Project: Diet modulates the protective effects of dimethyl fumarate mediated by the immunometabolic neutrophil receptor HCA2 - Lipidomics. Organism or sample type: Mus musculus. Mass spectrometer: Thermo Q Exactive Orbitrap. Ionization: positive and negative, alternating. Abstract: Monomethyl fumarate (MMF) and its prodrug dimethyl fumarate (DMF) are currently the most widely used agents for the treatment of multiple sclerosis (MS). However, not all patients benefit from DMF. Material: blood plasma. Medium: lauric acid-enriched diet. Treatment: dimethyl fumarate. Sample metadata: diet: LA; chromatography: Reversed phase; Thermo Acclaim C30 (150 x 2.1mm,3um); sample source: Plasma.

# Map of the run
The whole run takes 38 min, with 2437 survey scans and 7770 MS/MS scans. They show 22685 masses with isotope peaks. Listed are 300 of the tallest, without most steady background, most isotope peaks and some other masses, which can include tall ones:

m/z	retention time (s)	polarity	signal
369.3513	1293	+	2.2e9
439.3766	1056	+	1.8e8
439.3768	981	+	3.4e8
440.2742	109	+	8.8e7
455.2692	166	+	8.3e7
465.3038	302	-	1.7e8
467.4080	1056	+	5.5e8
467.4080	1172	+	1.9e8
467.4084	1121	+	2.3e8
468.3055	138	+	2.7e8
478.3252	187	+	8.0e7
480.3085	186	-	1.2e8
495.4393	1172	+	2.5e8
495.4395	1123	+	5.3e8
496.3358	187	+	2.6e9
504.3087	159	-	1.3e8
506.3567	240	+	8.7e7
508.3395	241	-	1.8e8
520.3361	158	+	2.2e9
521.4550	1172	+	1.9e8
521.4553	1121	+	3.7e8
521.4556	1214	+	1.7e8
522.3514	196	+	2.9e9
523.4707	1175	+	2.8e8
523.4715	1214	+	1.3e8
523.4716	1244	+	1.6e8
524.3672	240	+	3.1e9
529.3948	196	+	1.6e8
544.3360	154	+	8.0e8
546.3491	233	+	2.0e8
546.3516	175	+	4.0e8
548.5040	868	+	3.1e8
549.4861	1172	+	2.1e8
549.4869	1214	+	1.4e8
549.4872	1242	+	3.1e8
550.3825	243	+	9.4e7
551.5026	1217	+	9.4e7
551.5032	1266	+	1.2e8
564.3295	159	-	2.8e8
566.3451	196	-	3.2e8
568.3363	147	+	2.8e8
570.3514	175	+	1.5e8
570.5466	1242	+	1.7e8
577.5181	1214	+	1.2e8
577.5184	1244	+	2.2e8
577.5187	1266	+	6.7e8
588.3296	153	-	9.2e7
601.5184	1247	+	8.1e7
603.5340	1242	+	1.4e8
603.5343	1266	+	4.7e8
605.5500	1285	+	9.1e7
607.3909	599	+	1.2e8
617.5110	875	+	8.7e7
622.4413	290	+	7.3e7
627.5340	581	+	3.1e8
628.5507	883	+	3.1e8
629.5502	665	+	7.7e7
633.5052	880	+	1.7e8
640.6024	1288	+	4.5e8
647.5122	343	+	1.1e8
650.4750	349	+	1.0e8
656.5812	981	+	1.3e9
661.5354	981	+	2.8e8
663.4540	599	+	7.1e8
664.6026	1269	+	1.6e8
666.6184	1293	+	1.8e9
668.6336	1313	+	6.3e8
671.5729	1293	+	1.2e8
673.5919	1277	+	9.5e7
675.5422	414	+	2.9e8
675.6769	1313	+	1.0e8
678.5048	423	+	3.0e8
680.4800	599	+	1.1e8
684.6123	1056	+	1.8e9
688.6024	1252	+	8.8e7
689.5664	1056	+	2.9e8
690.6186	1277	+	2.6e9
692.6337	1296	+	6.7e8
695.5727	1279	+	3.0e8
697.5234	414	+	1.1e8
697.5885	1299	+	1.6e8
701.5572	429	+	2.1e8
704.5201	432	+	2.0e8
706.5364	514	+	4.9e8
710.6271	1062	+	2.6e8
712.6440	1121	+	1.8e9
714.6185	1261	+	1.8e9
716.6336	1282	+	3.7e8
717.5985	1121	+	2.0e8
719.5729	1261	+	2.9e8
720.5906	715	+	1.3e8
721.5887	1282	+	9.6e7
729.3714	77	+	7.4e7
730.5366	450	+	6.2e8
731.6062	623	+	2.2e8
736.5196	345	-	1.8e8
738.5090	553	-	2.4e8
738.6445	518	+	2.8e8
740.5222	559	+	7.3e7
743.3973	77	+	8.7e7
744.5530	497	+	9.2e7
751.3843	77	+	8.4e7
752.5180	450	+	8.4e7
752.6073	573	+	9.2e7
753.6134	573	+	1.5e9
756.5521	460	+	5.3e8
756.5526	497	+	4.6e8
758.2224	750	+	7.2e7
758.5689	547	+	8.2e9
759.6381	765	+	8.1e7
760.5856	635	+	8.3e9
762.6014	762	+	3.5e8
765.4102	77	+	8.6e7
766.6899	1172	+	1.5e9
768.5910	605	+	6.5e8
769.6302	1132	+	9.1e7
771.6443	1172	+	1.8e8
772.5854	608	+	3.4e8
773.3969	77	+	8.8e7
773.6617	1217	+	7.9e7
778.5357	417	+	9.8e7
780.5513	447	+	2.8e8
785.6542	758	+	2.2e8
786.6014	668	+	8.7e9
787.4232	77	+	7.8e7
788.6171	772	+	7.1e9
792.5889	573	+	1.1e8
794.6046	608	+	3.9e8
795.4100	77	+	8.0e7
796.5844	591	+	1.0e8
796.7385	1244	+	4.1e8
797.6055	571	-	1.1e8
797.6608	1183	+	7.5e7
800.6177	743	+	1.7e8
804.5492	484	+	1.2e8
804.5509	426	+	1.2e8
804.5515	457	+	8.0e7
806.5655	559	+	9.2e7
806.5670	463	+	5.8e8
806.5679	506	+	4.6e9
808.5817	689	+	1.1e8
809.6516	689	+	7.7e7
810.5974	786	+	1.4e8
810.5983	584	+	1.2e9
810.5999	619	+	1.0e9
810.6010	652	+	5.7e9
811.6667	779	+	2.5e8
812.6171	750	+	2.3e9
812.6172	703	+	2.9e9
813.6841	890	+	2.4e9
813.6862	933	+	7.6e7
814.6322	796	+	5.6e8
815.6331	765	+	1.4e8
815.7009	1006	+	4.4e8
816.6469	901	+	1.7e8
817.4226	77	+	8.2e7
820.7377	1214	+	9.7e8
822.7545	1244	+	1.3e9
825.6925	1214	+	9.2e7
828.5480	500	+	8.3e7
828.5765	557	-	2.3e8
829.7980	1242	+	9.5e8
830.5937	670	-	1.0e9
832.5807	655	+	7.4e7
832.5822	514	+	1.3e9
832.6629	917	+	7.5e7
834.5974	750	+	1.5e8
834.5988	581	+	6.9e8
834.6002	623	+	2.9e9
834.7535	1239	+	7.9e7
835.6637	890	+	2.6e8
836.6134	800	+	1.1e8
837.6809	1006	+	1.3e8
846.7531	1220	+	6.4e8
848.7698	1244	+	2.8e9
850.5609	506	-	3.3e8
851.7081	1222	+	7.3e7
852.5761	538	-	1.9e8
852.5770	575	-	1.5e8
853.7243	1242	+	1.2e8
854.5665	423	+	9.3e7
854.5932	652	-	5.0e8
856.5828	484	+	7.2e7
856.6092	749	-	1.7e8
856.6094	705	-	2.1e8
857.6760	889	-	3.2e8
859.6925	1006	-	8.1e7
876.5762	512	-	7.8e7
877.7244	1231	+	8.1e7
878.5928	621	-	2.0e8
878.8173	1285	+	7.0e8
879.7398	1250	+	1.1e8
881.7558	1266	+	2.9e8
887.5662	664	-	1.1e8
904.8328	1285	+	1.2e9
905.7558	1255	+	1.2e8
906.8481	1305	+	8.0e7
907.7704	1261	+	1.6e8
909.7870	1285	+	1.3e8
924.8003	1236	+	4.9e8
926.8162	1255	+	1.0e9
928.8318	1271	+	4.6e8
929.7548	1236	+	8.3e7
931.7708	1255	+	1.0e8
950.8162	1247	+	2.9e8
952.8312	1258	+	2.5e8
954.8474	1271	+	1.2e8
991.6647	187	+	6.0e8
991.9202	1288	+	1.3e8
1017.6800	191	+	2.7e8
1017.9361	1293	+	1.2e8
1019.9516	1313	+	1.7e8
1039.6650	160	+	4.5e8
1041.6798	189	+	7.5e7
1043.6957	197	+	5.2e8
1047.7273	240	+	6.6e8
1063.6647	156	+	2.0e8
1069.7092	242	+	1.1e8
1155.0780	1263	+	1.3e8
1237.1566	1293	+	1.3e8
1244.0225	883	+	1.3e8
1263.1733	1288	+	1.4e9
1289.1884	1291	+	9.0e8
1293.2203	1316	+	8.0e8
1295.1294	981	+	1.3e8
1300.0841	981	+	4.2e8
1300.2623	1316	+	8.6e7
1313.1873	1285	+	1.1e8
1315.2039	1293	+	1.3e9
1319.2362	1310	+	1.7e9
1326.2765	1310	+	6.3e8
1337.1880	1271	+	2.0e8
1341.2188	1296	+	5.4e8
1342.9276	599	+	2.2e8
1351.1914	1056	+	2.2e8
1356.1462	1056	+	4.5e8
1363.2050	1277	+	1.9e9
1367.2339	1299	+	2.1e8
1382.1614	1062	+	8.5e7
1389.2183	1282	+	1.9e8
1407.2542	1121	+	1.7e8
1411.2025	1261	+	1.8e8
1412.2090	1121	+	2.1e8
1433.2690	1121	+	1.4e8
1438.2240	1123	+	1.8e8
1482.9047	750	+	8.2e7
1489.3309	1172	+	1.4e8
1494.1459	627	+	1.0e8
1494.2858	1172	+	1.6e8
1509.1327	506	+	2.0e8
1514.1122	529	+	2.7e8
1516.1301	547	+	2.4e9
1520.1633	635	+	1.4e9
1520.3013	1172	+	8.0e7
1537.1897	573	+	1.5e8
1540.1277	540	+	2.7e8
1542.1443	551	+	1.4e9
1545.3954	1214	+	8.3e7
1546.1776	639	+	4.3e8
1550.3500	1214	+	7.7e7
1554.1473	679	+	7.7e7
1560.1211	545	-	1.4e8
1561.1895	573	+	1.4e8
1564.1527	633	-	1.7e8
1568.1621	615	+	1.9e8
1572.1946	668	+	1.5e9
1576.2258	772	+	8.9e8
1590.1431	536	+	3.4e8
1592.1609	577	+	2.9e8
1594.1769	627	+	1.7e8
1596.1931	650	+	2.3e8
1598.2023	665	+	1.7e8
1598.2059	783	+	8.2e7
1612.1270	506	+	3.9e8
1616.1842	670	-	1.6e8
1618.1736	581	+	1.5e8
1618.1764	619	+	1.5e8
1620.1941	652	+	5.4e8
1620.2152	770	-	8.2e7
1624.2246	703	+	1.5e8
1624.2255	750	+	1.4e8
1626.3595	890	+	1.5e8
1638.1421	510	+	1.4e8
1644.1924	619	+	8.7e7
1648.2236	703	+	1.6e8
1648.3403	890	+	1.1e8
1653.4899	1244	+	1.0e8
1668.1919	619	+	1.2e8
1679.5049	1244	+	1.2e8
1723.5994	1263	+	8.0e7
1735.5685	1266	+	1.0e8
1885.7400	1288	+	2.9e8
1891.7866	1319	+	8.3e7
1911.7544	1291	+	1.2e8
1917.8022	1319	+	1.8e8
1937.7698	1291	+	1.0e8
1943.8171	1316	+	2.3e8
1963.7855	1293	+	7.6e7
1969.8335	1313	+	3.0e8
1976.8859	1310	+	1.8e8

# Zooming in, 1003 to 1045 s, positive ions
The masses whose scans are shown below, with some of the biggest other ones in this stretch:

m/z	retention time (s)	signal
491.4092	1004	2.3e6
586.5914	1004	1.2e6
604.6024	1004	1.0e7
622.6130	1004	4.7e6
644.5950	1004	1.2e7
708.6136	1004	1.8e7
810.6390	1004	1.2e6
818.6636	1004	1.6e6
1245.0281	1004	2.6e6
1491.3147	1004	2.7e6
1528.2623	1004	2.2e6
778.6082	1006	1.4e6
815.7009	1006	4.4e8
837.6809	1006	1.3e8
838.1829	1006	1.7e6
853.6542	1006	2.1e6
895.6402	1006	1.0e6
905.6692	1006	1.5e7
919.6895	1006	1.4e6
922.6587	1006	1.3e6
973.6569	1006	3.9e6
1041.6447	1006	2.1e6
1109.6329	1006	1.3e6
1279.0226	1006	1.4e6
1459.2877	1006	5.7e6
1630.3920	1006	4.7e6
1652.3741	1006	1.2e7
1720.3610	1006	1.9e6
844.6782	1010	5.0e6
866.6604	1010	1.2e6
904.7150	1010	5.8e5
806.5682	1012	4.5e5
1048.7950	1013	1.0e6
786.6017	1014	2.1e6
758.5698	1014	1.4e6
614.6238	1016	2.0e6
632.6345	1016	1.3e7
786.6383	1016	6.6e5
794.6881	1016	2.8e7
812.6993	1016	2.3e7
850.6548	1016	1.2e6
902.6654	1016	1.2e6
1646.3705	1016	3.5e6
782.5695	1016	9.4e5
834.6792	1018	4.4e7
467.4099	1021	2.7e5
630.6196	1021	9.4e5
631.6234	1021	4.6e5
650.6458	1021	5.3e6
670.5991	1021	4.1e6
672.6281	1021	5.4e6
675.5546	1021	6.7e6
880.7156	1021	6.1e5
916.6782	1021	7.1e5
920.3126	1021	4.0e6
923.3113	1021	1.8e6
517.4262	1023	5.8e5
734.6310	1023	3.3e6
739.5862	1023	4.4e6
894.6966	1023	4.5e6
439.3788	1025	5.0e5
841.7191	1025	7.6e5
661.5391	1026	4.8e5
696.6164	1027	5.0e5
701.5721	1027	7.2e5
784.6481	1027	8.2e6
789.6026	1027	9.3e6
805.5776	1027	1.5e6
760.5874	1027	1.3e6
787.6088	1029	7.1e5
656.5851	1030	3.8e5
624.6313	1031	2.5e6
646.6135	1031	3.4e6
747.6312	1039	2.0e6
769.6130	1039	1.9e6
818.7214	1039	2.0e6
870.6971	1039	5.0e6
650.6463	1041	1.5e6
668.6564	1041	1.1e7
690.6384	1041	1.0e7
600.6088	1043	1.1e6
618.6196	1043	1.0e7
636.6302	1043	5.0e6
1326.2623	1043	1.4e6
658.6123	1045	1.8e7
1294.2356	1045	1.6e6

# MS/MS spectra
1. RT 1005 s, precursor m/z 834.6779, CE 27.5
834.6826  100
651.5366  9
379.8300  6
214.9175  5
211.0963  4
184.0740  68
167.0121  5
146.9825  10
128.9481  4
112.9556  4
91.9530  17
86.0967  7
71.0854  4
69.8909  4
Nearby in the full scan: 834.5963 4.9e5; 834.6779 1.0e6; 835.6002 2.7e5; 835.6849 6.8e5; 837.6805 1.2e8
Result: By mass alone: 86.0967 C5H12N+, 71.0854 C5H11+.

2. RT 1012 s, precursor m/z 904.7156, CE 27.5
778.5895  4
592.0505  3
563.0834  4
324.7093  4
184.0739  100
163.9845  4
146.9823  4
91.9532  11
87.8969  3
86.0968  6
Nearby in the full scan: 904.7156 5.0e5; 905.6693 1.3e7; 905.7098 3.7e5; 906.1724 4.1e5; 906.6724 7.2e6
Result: C54H99NO7P+; most likely C54H98NO7P as [M+H]+. No structure assigned. (p = 0.86).
Peak formulas, by exact mass:
  184.0739 C5H15NO4P+
  86.0968 C5H12N+

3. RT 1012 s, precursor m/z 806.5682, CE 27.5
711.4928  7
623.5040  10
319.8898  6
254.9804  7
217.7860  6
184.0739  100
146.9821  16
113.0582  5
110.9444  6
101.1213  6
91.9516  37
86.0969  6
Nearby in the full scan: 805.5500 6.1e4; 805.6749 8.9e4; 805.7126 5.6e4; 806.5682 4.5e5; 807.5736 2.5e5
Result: C46H81NO8P+; most likely C46H80NO8P as [M+H]+. No structure assigned. (p = 0.96).
Peak formulas, by exact mass:
  711.4928 C40H72O8P+ (C6H9N lost)
  184.0739 C5H15NO4P+
  86.0969 C5H12N+

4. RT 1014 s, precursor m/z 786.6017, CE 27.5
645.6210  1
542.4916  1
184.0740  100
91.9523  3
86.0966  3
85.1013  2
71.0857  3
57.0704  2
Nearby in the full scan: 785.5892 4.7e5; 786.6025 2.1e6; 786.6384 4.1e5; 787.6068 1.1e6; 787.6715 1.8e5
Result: Fragments are those of a phosphatidylcholine. Mass fits PC 36:2, C44H84NO8P, as [M+H]+.
Peak formulas, by exact mass:
  184.0740 C5H15NO4P+

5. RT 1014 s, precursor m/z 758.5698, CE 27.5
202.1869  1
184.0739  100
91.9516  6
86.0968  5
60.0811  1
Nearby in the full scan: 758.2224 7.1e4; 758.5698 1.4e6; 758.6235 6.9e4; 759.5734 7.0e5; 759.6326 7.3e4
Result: phosphatidylcholine; PC 34:2; C42H80NO8P; [M+H]+. Sum composition; the individual chains are not resolved.
Peak formulas, by exact mass:
  184.0739 C5H15NO4P+
  86.0968 C5H12N+

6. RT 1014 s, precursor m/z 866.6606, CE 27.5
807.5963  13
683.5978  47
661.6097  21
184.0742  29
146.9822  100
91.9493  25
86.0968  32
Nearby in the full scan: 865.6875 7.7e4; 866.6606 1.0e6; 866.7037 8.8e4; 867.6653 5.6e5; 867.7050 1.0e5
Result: Probably PC 40:1, C48H94NO8P, as [M+Na]+. A better scan would help confirm this. (p = 0.88).
Peak formulas, by exact mass:
  807.5963 C45H85NaO8P+ (C3H9N lost)
  146.9822 C2H5NaO4P+
  86.0968 C5H12N+

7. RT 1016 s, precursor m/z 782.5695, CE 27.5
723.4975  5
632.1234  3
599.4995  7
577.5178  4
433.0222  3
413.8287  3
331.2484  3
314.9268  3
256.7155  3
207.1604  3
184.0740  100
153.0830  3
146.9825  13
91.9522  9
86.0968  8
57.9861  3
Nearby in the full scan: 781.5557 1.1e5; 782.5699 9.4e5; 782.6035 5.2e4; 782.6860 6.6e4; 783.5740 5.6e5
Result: Best ion formula, uncertain: C42H82NNaO8P+. (p = 0.64).
Peak formulas, by exact mass:
  723.4975 C39H73NaO8P+ (C3H9N lost)
  146.9825 C2H5NaO4P+
  86.0968 C5H12N+

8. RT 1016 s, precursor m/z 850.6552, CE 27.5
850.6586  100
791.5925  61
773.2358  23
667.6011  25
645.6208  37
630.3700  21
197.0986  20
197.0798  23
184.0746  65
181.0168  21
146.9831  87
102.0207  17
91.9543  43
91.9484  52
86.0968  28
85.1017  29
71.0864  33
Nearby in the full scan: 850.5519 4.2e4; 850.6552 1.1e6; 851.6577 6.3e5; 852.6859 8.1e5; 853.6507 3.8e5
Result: By mass alone: 86.0968 C5H12N+, 85.1017 C6H13+, 71.0864 C5H11+.

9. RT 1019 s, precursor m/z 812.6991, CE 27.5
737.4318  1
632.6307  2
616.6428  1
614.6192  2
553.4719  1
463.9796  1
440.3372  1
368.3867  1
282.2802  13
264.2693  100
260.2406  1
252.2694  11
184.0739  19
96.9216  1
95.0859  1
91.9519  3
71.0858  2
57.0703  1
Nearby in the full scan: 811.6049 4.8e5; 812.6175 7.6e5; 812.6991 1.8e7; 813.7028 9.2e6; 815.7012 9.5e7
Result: Level 3: HexCer 18:1;O2/24:0 | C48H93NO8 | [M+H]+.
Peak formulas, by exact mass:
  282.2802 C18H36NO+
  264.2693 C18H34N+
  252.2694 C17H34N+

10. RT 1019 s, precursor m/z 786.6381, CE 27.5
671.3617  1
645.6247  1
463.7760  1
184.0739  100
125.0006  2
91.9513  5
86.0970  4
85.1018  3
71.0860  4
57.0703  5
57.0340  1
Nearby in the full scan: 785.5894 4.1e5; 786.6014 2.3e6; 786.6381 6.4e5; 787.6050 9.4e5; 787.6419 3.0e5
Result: C45H89NO7P+; most likely C45H88NO7P as [M+H]+. No structure assigned. (p = 0.90) The spectrum may be mixed.
Peak formulas, by exact mass:
  184.0739 C5H15NO4P+
  86.0970 C5H12N+
  71.0860 C5H11+
  57.0703 C4H9+

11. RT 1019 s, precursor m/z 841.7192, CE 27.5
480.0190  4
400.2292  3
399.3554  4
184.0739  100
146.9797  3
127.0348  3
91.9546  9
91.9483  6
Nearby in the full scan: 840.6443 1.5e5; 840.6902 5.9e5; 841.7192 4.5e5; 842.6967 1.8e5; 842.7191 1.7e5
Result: C49H98N2O6P+; most likely C49H97N2O6P as [M+H]+. No structure assigned. (p = 0.70).
Peak formulas, by exact mass:
  184.0739 C5H15NO4P+

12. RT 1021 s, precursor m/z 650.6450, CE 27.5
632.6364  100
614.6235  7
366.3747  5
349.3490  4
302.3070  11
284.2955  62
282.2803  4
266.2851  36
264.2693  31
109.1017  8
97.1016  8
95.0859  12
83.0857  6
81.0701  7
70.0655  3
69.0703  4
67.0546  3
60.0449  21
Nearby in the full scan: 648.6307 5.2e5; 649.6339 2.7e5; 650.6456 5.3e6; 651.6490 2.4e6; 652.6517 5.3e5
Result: [M+H]+ of Cer 18:1;O2/24:0, C42H83NO3 (rule-based lipid annotation).
Peak formulas, by exact mass:
  632.6364 C42H82NO2+ (H2O lost)
  614.6235 C42H80NO+ (2 H2O lost)
  366.3747 C24H48NO+
  302.3070 C18H40NO2+
  284.2955 C18H38NO+
  266.2851 C18H36N+
  264.2693 C18H34N+
  109.1017 C8H13+
  97.1016 C7H13+
  95.0859 C7H11+
  83.0857 C6H11+
  81.0701 C6H9+
  69.0703 C5H9+
  60.0449 C2H6NO+

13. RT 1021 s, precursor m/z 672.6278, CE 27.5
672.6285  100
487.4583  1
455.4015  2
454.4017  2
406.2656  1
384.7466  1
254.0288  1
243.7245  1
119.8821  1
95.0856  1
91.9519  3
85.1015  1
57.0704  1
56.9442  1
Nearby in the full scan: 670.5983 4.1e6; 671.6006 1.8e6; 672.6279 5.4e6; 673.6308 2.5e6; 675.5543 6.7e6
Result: Appears at about the same time as scan 12, and the two masses fit one molecule, C42H83NO3, as [M+H]+ there and [M+Na]+ here. So this ion is probably C42H83NNaO3+.

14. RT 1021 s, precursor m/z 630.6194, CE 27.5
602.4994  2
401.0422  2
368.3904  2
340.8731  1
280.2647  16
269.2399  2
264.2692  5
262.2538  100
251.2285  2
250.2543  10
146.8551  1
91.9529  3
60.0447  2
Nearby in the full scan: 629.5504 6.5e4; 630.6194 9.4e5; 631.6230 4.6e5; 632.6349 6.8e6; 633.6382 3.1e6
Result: A weak lead: Cer 42:2;O2, C42H81NO3, [M+H-H2O]+. (p = 0.64).
Peak formulas, by exact mass:
  280.2647 C18H34NO+
  264.2692 C18H34N+
  262.2538 C18H32N+
  250.2543 C17H32N+

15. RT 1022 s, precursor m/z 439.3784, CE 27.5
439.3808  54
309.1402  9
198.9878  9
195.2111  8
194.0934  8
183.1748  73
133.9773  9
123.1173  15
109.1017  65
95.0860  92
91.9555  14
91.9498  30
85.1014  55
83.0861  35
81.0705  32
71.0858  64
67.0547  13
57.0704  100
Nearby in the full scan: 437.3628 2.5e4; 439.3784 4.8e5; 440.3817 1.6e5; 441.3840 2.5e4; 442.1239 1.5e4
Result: C27H51O4+; most likely C27H52O5 as [M+H-H2O]+. No structure assigned. (p = 0.91). Likely class: Glycerolipids.
Peak formulas, by exact mass:
  439.3808 C27H51O4+ (precursor)
  195.2111 C14H27+
  183.1748 C12H23O+
  123.1173 C9H15+
  109.1017 C8H13+
  95.0860 C7H11+
  85.1014 C6H13+
  83.0861 C6H11+
  81.0705 C6H9+
  71.0858 C5H11+
  67.0547 C5H7+
  57.0704 C4H9+

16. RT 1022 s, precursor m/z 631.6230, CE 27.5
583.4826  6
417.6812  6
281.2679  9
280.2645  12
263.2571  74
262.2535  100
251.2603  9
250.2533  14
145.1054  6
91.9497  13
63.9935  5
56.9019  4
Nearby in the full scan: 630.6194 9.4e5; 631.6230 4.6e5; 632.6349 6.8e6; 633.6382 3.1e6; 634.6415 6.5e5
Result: A weak lead: Cer 42:2;O2, C42H81NO3, [M+H-H2O]+. What was isolated is the M+1 isotope of that ion. (p = 0.60)

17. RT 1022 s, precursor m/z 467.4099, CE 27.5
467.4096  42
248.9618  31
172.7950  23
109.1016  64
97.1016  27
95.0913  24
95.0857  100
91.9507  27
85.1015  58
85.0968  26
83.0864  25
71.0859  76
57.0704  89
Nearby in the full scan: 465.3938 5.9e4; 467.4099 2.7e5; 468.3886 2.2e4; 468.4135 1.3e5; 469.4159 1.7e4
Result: Best ion formula, uncertain: C29H55O4+. (p = 0.79).
Peak formulas, by exact mass:
  467.4096 C29H55O4+ (precursor)
  109.1016 C8H13+
  97.1016 C7H13+
  95.0857 C7H11+
  85.1015 C6H13+
  83.0864 C6H11+
  71.0859 C5H11+
  57.0704 C4H9+

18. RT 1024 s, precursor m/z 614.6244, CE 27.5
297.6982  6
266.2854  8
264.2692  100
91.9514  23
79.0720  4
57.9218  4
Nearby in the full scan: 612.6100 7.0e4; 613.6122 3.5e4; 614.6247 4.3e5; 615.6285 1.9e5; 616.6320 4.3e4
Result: A weak lead: Cer 42:1;O2, C42H83NO3, [M+H-2H2O]+. A better scan would help confirm this. (p = 0.77).
Peak formulas, by exact mass:
  266.2854 C18H36N+
  264.2692 C18H34N+

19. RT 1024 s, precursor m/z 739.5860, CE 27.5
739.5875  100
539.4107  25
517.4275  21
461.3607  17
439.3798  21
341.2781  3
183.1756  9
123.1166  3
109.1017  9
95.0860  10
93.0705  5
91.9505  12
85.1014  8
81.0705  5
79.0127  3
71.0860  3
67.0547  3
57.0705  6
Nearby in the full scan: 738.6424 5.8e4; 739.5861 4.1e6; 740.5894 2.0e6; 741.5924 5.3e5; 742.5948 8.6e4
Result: C45H80NaO6+; most likely C45H80O6 as [M+Na]+. No structure assigned. (p = 0.91). Likely class: Glycerolipids. A better scan would help confirm this.
Peak formulas, by exact mass:
  739.5875 C45H80NaO6+ (precursor)
  539.4107 C33H56NaO4+
  183.1756 C12H23O+
  123.1166 C9H15+
  109.1017 C8H13+
  95.0860 C7H11+
  93.0705 C7H9+
  85.1014 C6H13+
  81.0705 C6H9+
  71.0860 C5H11+
  67.0547 C5H7+
  57.0705 C4H9+

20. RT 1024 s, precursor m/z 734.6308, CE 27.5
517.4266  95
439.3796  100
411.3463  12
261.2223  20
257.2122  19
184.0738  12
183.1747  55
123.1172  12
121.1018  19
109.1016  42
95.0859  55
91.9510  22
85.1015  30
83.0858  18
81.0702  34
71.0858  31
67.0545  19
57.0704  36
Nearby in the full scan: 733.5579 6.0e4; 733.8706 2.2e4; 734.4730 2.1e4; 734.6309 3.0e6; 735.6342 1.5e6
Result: Comes out with scan 19, and together they fit one molecule, C45H80O6, as [M+Na]+ there and [M+NH4]+ here. Level 3: TG 42:3 | C45H80O6 | [M+NH4]+.
Peak formulas, by exact mass:
  517.4266 C33H57O4+
  439.3796 C27H51O4+
  411.3463 C25H47O4+
  261.2223 C18H29O+
  257.2122 C15H29O3+
  183.1747 C12H23O+
  123.1172 C9H15+
  121.1018 C9H13+
  109.1016 C8H13+
  95.0859 C7H11+
  85.1015 C6H13+
  83.0858 C6H11+
  81.0702 C6H9+
  71.0858 C5H11+
  67.0545 C5H7+
  57.0704 C4H9+

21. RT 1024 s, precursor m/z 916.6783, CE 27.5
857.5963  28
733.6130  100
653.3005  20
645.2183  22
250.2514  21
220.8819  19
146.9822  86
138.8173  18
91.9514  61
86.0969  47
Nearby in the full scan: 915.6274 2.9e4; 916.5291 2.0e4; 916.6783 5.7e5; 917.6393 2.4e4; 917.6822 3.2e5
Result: Probably PC 44:4, C52H96NO8P, as [M+Na]+. This ion alone may not settle the call. (p = 0.90).
Peak formulas, by exact mass:
  146.9822 C2H5NaO4P+
  86.0969 C5H12N+

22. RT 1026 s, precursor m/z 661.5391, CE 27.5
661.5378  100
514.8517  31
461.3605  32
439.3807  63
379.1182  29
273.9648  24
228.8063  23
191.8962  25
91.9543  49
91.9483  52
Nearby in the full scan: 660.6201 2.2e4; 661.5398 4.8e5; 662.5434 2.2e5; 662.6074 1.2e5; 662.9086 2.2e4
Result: Composition C39H74NaO6+; not identified further. A better scan would help confirm this. Much of the strong signal is not assigned to this ion.

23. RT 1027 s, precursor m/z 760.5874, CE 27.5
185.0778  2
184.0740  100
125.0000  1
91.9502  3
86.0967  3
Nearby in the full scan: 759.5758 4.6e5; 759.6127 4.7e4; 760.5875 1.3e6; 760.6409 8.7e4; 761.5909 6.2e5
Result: phosphatidylcholine; PC 34:1; C42H82NO8P; [M+H]+.
Peak formulas, by exact mass:
  184.0740 C5H15NO4P+

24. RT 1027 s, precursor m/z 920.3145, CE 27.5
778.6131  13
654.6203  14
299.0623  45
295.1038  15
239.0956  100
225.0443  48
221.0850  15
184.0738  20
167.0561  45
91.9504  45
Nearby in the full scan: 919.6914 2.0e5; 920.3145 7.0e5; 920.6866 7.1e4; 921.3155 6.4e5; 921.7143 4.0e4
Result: Reads as siloxane background ion. (p = 0.95)

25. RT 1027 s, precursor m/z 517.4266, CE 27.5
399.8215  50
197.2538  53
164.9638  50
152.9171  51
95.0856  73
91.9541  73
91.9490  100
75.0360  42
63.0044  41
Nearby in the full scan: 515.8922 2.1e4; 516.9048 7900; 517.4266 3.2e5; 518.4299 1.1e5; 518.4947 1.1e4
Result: Appears at about the same time as scan 20, which has this ion among its fragments, so it may be a piece formed before the scan. From this scan alone: Best ion formula, uncertain: C31H58NaO4+. This ion alone may not settle the call. Much of the strong signal is not assigned to this ion.

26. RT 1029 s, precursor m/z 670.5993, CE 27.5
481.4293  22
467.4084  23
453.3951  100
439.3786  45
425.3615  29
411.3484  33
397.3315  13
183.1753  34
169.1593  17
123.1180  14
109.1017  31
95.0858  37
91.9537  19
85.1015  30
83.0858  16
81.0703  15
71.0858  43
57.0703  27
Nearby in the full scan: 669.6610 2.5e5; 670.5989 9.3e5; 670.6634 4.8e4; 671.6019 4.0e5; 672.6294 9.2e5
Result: [M+NH4]+ of TG 37:0, C40H76O6 (rule-based lipid annotation).
Peak formulas, by exact mass:
  481.4293 C30H57O4+
  467.4084 C29H55O4+
  453.3951 C28H53O4+
  439.3786 C27H51O4+
  425.3615 C26H49O4+
  411.3484 C25H47O4+
  397.3315 C24H45O4+
  183.1753 C12H23O+
  169.1593 C11H21O+
  123.1180 C9H15+
  109.1017 C8H13+
  95.0858 C7H11+
  85.1015 C6H13+
  83.0858 C6H11+
  81.0703 C6H9+
  71.0858 C5H11+
  57.0703 C4H9+

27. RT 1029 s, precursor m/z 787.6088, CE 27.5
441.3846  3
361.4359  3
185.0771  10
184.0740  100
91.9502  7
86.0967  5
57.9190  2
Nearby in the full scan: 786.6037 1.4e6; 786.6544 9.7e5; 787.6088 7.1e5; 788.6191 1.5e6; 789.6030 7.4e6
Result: Best ion formula, uncertain: C44H85NO8P+. What was isolated is the M+1 isotope of that ion. (p = 0.87)

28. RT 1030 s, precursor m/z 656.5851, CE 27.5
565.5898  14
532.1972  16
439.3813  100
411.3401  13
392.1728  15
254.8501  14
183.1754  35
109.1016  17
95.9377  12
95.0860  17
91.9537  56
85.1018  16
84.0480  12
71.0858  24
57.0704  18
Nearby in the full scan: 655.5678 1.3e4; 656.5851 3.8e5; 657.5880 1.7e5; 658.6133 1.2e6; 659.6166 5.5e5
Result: [M+NH4]+ of TG 36:0, C39H74O6 (rule-based lipid annotation).
Peak formulas, by exact mass:
  565.5898 C38H77O2+ (CHNO4 lost)
  439.3813 C27H51O4+
  183.1754 C12H23O+
  109.1016 C8H13+
  95.0860 C7H11+
  85.1018 C6H13+
  71.0858 C5H11+
  57.0704 C4H9+

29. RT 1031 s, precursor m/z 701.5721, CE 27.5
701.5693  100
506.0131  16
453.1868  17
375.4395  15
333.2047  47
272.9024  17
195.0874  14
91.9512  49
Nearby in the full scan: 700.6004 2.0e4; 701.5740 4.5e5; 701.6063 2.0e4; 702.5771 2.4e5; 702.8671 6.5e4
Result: Composition C42H78NaO6+; not identified further. This ion alone may not settle the call.

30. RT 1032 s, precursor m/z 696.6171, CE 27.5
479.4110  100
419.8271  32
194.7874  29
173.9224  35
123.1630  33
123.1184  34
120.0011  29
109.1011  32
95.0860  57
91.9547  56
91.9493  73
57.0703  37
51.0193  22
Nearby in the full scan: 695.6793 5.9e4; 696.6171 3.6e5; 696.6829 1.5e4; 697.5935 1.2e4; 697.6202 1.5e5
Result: Best ion formula, uncertain: C42H82NO6+. A better scan would help confirm this. Much of the strong signal is not assigned to this ion.

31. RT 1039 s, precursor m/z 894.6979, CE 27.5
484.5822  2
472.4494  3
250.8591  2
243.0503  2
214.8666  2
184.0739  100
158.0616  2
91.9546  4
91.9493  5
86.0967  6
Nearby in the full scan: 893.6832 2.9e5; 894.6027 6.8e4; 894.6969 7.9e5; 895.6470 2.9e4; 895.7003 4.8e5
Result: This mass peaks at the same time as that of scan 21, and the two masses fit one molecule, C52H96NO8P, as [M+Na]+ there and [M+H]+ here. PC 44:4, C52H96NO8P, [M+H]+; phosphatidylcholine by its class-specific fragments.
Peak formulas, by exact mass:
  184.0739 C5H15NO4P+
  86.0967 C5H12N+

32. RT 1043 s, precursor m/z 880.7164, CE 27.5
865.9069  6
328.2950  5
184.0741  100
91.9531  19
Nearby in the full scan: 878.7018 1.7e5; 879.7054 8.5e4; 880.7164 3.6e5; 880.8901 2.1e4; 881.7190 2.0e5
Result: Probably PC O-44:4, C52H98NO7P, as [M+H]+. (p = 0.81).
Peak formulas, by exact mass:
  184.0741 C5H15NO4P+

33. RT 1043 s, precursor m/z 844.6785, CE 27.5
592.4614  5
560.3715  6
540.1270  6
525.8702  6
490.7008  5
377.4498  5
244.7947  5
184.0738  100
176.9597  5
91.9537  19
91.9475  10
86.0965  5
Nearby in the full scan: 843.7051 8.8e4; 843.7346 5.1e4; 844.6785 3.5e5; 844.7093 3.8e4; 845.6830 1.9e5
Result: This mass peaks at the same time as that of scan 6, and the two masses fit one molecule, C48H94NO8P, as [M+Na]+ there and [M+H]+ here. phosphatidylcholine; PC 40:1; C48H94NO8P; [M+H]+.
Peak formulas, by exact mass:
  560.3715 C29H55NO7P+
  184.0738 C5H15NO4P+
  176.9597 C4H2O6P+
  86.0965 C5H12N+

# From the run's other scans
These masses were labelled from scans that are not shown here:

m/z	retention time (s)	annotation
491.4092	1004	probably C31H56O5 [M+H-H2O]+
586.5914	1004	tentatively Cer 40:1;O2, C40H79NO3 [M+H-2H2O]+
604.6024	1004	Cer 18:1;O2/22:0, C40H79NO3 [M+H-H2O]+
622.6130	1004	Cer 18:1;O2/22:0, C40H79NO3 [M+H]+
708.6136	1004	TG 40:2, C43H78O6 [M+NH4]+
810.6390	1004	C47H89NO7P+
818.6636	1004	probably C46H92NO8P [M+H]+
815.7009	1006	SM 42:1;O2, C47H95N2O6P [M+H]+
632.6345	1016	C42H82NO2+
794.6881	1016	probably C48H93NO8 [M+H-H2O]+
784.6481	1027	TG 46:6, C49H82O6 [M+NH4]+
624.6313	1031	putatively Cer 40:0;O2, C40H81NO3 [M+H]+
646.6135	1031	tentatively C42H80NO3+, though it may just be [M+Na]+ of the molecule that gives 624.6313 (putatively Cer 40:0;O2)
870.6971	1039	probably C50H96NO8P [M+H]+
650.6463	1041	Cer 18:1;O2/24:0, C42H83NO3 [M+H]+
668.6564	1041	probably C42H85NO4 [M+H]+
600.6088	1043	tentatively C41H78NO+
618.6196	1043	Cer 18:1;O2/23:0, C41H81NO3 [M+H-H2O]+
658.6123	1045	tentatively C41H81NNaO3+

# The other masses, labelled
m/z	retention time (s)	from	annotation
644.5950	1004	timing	probably [M+Na]+ of the molecule that gives 622.6130 (Cer 18:1;O2/22:0)
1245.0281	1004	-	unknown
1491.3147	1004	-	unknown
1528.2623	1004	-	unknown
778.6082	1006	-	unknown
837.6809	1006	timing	probably [M+Na]+ of the molecule that gives 815.7009 (SM 42:1;O2)
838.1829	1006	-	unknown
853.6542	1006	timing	probably [M+K]+ of the molecule that gives 815.7009 (SM 42:1;O2)
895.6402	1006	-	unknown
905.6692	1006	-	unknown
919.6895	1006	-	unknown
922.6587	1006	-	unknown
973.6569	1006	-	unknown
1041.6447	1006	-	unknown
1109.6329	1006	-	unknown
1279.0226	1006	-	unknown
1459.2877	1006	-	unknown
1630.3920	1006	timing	probably [2M+H]+ of the molecule that gives 815.7009 (SM 42:1;O2)
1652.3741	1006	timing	probably [2M+Na]+ of the molecule that gives 815.7009 (SM 42:1;O2)
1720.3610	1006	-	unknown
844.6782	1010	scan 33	PC 40:1, C48H94NO8P [M+H]+
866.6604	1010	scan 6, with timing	probably [M+Na]+ of the molecule that gives 844.6782 (PC 40:1)
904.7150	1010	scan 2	probably C54H98NO7P [M+H]+
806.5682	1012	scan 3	probably C46H80NO8P [M+H]+
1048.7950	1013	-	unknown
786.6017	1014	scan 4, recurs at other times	PC 36:2, C44H84NO8P [M+H]+ (perhaps background, or a peak's tail)
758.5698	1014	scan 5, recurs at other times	PC 34:2, C42H80NO8P [M+H]+ (perhaps background, or a peak's tail)
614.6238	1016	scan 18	tentatively Cer 42:1;O2, C42H83NO3 [M+H-2H2O]+
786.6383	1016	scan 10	probably C45H88NO7P [M+H]+ (the spectrum may be mixed)
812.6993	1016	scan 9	HexCer 18:1;O2/24:0, C48H93NO8 [M+H]+
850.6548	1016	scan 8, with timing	probably [M+K]+ of the molecule that gives 812.6993 (HexCer 18:1;O2/24:0)
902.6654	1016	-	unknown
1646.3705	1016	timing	probably [2M+Na]+ of the molecule that gives 812.6993 (HexCer 18:1;O2/24:0)
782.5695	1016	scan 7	tentatively C42H82NNaO8P+
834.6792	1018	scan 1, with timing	probably [M+Na]+ of the molecule that gives 812.6993 (HexCer 18:1;O2/24:0)
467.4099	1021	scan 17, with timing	C29H55O4+, probably an in-source fragment of the molecule that gives 670.5991 (TG 37:0)
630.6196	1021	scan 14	tentatively Cer 42:2;O2, C42H81NO3 [M+H-H2O]+
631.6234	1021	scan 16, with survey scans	probably an isotope peak of 630.6196
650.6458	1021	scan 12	Cer 18:1;O2/24:0, C42H83NO3 [M+H]+
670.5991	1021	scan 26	TG 37:0, C40H76O6 [M+NH4]+
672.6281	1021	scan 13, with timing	probably [M+Na]+ of the molecule that gives 650.6458 (Cer 18:1;O2/24:0)
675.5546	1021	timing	probably [M+Na]+ of the molecule that gives 670.5991 (TG 37:0)
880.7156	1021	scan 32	likely PC O-44:4, C52H98NO7P [M+H]+
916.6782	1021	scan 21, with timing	probably [M+Na]+ of the molecule that gives 894.6966 (PC 44:4)
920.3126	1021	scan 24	probably a siloxane background ion
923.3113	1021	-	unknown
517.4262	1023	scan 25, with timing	C31H58NaO4+, probably an in-source fragment of the molecule that gives 734.6310 (TG 42:3)
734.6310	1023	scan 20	TG 42:3, C45H80O6 [M+NH4]+
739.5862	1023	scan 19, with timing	probably [M+Na]+ of the molecule that gives 734.6310 (TG 42:3)
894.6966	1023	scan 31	PC 44:4, C52H96NO8P [M+H]+
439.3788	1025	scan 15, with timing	C27H51O4+, probably an in-source fragment of the molecule that gives 734.6310 (TG 42:3)
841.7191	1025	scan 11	probably C49H97N2O6P [M+H]+
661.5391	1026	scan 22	probably C39H74NaO6+ (the spectrum may be mixed)
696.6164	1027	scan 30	tentatively C42H82NO6+ (the spectrum may be mixed)
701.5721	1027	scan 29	probably C42H78NaO6+
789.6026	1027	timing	probably [M+Na]+ of the molecule that gives 784.6481 (TG 46:6)
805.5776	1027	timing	probably [M+K]+ of the molecule that gives 784.6481 (TG 46:6)
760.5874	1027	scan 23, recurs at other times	PC 34:1, C42H82NO8P [M+H]+ (perhaps background, or a peak's tail)
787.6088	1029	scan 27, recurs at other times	perhaps an isotope peak of C44H85NO8P+ (perhaps background, or a peak's tail)
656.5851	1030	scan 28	TG 36:0, C39H74O6 [M+NH4]+
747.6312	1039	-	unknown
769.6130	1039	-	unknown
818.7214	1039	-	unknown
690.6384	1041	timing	probably [M+Na]+ of the molecule that gives 668.6564 (C42H85NO4)
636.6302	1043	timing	probably [M+H]+ of the molecule that gives 658.6123 (tentatively C41H81NO3)
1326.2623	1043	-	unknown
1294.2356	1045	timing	probably [2M+Na]+ of the molecule that gives 618.6196 (Cer 18:1;O2/23:0)

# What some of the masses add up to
- At 1004 s, 2 masses probably come from one molecule, Cer 18:1;O2/22:0 (C40H79NO3): 622.6130 [M+H]+ and 644.5950 [M+Na]+.
- At 1006 s, 5 masses probably come from one molecule, SM 42:1;O2 (C47H95N2O6P): 815.7009 [M+H]+, 837.6809 [M+Na]+, 853.6542 [M+K]+, 1630.3920 [2M+H]+ and 1652.3741 [2M+Na]+.
- At 1010 s, 2 masses probably come from one molecule, PC 40:1 (C48H94NO8P): 844.6782 [M+H]+ and 866.6604 [M+Na]+.
- At 1016 s, 4 masses probably come from one molecule, HexCer 18:1;O2/24:0 (C48H93NO8): 812.6993 [M+H]+, 834.6792 [M+Na]+, 850.6548 [M+K]+ and 1646.3705 [2M+Na]+.
- At 1021 s, 2 masses probably come from one molecule, Cer 18:1;O2/24:0 (C42H83NO3): 650.6458 [M+H]+ and 672.6281 [M+Na]+.
- At 1021 s, 3 masses probably come from one molecule, TG 37:0 (C40H76O6): 670.5991 [M+NH4]+, 675.5546 [M+Na]+ and 467.4099 fragment.
- At 1023 s, 2 masses probably come from one molecule, PC 44:4 (C52H96NO8P): 894.6966 [M+H]+ and 916.6782 [M+Na]+.
- At 1023 s, 4 masses probably come from one molecule, TG 42:3 (C45H80O6): 734.6310 [M+NH4]+, 739.5862 [M+Na]+, 439.3788 fragment and 517.4262 fragment.
- At 1027 s, 3 masses probably come from one molecule, TG 46:6 (C49H82O6): 784.6481 [M+NH4]+, 789.6026 [M+Na]+ and 805.5776 [M+K]+.
- At 1041 s, 2 masses probably come from one molecule, C42H85NO4: 668.6564 [M+H]+ and 690.6384 [M+Na]+.
- At 1043 s, 2 masses probably come from one molecule, Cer 18:1;O2/23:0 (C41H81NO3): 618.6196 [M+H-H2O]+ and 1294.2356 [2M+Na]+.
- At 1045 s, 2 masses probably come from one molecule, C41H81NO3: 658.6123 [M+Na]+ and 636.6302 [M+H]+.